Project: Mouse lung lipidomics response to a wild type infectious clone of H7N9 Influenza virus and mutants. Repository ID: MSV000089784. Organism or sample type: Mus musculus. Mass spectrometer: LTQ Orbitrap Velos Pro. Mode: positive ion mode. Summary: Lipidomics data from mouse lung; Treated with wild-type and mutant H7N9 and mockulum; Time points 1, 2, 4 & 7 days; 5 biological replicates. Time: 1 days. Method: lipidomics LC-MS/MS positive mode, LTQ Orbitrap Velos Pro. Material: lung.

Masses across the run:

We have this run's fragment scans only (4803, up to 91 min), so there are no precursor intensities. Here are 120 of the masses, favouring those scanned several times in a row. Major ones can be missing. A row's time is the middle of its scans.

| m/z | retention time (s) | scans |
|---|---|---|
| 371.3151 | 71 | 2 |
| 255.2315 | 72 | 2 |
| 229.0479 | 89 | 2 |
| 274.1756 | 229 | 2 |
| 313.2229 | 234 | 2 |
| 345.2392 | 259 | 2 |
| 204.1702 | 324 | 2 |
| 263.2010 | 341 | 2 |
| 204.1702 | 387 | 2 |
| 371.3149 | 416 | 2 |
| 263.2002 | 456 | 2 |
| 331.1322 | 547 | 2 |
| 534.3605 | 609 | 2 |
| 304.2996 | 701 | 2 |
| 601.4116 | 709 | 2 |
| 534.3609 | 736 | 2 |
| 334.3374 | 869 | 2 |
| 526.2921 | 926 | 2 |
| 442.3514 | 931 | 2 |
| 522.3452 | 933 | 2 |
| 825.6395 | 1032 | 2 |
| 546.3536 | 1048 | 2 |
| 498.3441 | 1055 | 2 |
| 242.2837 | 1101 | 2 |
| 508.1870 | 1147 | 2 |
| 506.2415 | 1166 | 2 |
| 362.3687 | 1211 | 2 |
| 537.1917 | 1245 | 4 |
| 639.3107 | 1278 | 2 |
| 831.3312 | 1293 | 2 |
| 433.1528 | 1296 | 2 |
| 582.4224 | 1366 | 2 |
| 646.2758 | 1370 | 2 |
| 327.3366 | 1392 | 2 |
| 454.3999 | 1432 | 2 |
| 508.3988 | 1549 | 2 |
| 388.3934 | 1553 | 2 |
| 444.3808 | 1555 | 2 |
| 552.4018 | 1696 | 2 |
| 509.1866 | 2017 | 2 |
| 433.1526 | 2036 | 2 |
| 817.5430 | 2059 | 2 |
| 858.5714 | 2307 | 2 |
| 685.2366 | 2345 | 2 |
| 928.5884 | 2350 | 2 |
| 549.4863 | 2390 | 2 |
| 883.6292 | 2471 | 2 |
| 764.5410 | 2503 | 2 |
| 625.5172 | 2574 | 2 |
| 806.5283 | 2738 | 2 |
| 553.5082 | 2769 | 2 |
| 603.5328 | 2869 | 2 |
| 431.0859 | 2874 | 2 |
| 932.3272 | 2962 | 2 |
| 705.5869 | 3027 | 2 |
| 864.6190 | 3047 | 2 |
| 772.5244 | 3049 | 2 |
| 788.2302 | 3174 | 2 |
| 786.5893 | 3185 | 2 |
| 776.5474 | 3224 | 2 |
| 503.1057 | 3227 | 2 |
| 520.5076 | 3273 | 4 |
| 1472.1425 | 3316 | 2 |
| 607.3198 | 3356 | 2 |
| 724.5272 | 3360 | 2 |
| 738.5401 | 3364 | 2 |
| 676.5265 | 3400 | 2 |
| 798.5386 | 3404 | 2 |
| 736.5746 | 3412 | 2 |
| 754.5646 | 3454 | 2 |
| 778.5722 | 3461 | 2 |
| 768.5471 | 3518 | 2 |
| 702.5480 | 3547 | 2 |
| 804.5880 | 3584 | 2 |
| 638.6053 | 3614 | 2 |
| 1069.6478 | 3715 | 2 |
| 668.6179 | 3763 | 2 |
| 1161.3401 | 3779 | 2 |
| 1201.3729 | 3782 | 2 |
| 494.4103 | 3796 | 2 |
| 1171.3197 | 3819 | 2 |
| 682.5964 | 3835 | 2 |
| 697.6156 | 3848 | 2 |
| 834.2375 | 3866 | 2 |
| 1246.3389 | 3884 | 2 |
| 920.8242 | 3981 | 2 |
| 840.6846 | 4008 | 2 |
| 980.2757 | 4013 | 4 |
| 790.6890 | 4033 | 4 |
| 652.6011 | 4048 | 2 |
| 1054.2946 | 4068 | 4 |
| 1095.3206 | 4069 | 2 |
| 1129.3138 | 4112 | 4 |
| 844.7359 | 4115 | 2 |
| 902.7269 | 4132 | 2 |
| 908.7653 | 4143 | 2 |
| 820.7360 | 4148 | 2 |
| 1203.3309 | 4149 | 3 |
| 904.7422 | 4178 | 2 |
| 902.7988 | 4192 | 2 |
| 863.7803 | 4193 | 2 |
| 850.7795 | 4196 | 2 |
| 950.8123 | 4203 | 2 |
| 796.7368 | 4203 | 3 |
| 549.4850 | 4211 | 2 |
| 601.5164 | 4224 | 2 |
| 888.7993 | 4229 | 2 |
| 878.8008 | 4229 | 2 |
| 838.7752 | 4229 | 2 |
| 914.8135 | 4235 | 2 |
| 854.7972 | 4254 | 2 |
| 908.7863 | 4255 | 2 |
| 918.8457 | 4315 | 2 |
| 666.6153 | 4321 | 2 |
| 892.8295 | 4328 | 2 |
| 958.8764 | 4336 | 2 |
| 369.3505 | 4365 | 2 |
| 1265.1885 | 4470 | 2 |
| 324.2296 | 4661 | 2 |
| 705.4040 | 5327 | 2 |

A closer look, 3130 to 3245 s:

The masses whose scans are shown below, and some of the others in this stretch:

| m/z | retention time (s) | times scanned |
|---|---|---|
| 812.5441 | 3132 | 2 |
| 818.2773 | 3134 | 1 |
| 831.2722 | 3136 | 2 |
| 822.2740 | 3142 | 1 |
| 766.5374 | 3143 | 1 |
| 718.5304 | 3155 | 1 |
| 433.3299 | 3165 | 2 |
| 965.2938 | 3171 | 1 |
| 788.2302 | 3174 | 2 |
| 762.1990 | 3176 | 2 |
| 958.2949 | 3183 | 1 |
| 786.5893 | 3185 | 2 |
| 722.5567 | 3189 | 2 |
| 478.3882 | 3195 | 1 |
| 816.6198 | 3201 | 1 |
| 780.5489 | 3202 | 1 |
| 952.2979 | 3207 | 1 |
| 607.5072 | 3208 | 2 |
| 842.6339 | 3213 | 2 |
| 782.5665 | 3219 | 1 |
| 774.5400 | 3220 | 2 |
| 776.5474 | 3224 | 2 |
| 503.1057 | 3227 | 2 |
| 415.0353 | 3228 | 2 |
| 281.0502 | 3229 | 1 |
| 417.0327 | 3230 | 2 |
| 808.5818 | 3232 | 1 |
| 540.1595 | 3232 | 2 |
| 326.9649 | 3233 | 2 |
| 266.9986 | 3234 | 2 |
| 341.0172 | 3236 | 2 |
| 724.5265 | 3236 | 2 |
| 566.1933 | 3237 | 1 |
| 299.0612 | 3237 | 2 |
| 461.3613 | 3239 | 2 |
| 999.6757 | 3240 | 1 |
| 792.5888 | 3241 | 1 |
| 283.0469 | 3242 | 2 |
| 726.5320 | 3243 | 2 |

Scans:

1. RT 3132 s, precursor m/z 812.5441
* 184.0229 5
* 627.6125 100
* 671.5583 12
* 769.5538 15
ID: Ion formula C44H79NO10P+; adduct and structure open. A better scan would help confirm this.

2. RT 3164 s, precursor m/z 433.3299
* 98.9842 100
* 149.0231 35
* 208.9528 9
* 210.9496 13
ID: Best ion formula, uncertain: C27H45O4+. Some main peaks are unassigned, so the spectrum may be mixed.

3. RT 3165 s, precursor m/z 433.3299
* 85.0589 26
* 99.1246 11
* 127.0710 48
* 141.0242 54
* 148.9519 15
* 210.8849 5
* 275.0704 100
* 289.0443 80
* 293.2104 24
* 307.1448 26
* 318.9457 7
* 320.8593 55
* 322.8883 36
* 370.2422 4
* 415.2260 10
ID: Best ion formula, uncertain: C27H45O4+. Some main peaks are unassigned, so the spectrum may be mixed.

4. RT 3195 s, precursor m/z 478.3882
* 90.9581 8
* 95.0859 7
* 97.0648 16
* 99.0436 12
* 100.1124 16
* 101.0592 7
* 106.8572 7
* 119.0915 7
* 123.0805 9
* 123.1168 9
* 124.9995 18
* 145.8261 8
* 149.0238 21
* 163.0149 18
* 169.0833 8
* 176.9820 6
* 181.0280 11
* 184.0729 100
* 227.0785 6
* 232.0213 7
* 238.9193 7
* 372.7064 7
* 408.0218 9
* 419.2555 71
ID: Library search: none. No formula scored well. Fragments with one fitting formula: 123.1168 C9H15+, 123.0805 C8H11O+, 100.1124 C6H14N+, 97.0648 C6H9O+, 95.0859 C7H11+.

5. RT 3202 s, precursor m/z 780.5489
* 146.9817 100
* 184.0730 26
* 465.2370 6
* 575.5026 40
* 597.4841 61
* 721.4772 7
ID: Likely formula C42H80NO8P ([M+Na]+, ion C42H80NNaO8P+).
Peaks:
  146.9817: C2H5NaO4P+
  465.2370: C23H39NaO6P+
  721.4772: C39H71NaO8P+ (loss of C3H9N)

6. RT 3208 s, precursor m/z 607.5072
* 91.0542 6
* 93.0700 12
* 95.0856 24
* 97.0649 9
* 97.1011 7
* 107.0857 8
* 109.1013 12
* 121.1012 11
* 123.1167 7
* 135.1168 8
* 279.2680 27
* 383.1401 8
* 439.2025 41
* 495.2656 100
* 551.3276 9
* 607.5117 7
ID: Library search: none. No formula scored well. Fragments with one fitting formula: 135.1168 C10H15+, 123.1167 C9H15+, 121.1012 C9H13+, 109.1013 C8H13+, 107.0857 C8H11+, 97.1011 C7H13+, 97.0649 C6H9O+, 95.0856 C7H11+, 93.0700 C7H9+, 91.0542 C7H7+.

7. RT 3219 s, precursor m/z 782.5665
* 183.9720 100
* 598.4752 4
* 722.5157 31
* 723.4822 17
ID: Ion formula C42H82NNaO8P+; adduct and structure open. A better scan would help confirm this. Some main peaks are unassigned, so the spectrum may be mixed.

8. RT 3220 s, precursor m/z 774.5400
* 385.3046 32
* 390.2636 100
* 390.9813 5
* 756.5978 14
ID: Ion formula C45H77NO7P+; adduct and structure open. Likely class: Glycerophospholipids. A better scan would help confirm this.
Peaks:
  390.2636: C23H36NO4+

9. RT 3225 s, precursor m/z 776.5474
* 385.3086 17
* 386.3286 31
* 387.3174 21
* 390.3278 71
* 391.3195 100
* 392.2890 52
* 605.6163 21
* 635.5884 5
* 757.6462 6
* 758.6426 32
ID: Best ion formula, uncertain: C45H77NO7P+. The selected precursor is its M+2 isotope peak.

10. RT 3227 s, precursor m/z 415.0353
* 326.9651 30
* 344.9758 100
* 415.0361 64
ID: Likely inorganic or metal-containing ion.

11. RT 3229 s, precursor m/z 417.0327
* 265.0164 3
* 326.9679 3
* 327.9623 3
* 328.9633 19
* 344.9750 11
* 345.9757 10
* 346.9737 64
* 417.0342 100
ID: Likely inorganic or metal-containing ion.

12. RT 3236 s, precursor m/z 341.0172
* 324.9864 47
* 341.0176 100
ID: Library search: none. Ranked ion formulas (unconfirmed): C14H14ClN2O2S2+, score 0.46.

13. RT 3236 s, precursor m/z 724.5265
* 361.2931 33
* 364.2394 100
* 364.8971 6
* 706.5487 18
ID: Ion formula C41H75NO7P+; adduct and structure open. Likely class: Glycerophospholipids. A better scan would help confirm this.

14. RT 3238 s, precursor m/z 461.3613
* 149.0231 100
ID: Likely formula C29H48O4 ([M+H]+, ion C29H49O4+). Likely class: Benzene and substituted derivatives.
Peaks:
  149.0231: C8H5O3+
Ranked candidates for C29H48O4 [M+H]+:
  1-O-decyl 2-O-undecyl benzene-1,2-dicarboxylate, CCCCCCCCCCCOC(=O)c1ccccc1C(=O)OCCCCCCCCCC 0.16
  2-henicosoxycarbonylbenzoic acid, CCCCCCCCCCCCCCCCCCCCCOC(=O)c1ccccc1C(=O)O 0.10
  2-O-heptan-2-yl 1-O-tetradecyl benzene-1,2-dicarboxylate, CCCCCCCCCCCCCCOC(=O)c1ccccc1C(=O)OC(C)CCCCC 0.03
  none of these 0.71

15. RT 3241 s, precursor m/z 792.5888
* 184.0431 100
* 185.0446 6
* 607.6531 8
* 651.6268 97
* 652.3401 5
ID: Probably PC 38:4, C46H84NO8P, as [M+H-H2O]+.

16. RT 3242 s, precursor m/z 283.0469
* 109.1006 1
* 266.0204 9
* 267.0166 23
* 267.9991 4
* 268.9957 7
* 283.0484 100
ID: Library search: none. Ranked ion formulas (unconfirmed): C12H12ClN2O4+, score 0.36. Mass differences fit NH3 to 266.0204.

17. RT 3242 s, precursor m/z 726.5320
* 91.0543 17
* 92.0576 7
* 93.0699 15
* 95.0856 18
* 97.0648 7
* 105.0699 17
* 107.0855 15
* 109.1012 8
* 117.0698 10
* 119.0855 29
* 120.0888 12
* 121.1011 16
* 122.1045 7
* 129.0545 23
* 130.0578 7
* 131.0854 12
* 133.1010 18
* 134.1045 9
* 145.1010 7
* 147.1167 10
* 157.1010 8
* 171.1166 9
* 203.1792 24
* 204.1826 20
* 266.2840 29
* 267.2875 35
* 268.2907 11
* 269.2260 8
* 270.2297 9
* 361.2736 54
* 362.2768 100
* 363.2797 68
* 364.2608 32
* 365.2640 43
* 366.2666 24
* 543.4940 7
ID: Best ion formula, uncertain: C41H75NO7P+. The selected precursor is its M+2 isotope peak.

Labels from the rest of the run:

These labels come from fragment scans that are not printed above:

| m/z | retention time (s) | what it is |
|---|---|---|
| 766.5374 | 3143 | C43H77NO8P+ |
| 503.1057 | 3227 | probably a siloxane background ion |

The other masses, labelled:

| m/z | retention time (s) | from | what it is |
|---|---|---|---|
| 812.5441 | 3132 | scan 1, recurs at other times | probably C44H79NO10P+ (perhaps background, or a peak's tail) |
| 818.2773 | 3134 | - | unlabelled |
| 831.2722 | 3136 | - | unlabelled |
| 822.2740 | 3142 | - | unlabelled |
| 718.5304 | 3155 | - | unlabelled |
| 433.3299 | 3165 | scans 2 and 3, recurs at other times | tentatively C27H45O4+ (the spectrum may be mixed) (perhaps background, or a peak's tail) |
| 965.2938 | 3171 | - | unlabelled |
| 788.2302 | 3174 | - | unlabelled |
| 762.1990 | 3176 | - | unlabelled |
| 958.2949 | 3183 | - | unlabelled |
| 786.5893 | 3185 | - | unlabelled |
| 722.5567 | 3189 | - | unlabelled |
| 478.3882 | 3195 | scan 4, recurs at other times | unlabelled (perhaps background, or a peak's tail) |
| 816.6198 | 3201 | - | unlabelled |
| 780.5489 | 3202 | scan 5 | probably C42H80NO8P [M+Na]+ |
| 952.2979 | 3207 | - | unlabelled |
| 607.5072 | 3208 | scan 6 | unlabelled |
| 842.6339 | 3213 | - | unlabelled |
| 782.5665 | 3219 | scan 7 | probably C42H82NNaO8P+ (the spectrum may be mixed) |
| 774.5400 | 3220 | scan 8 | probably C45H77NO7P+ |
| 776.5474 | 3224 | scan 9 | perhaps an isotope peak of C45H77NO7P+ |
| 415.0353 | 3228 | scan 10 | probably an inorganic or metal-containing ion |
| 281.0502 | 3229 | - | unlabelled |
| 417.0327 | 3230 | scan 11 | probably an inorganic or metal-containing ion |
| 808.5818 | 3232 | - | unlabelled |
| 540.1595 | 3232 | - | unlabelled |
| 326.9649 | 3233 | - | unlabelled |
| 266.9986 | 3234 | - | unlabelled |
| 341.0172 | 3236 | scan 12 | unlabelled |
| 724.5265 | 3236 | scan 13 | probably C41H75NO7P+ |
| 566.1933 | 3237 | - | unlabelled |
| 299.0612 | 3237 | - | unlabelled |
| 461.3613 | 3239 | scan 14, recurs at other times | probably C29H48O4 [M+H]+ (perhaps background, or a peak's tail) |
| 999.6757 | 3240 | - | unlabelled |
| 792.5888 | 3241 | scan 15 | likely PC 38:4, C46H84NO8P [M+H-H2O]+ |
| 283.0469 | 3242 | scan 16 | unlabelled |
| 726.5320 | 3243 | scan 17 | perhaps an isotope peak of C41H75NO7P+ |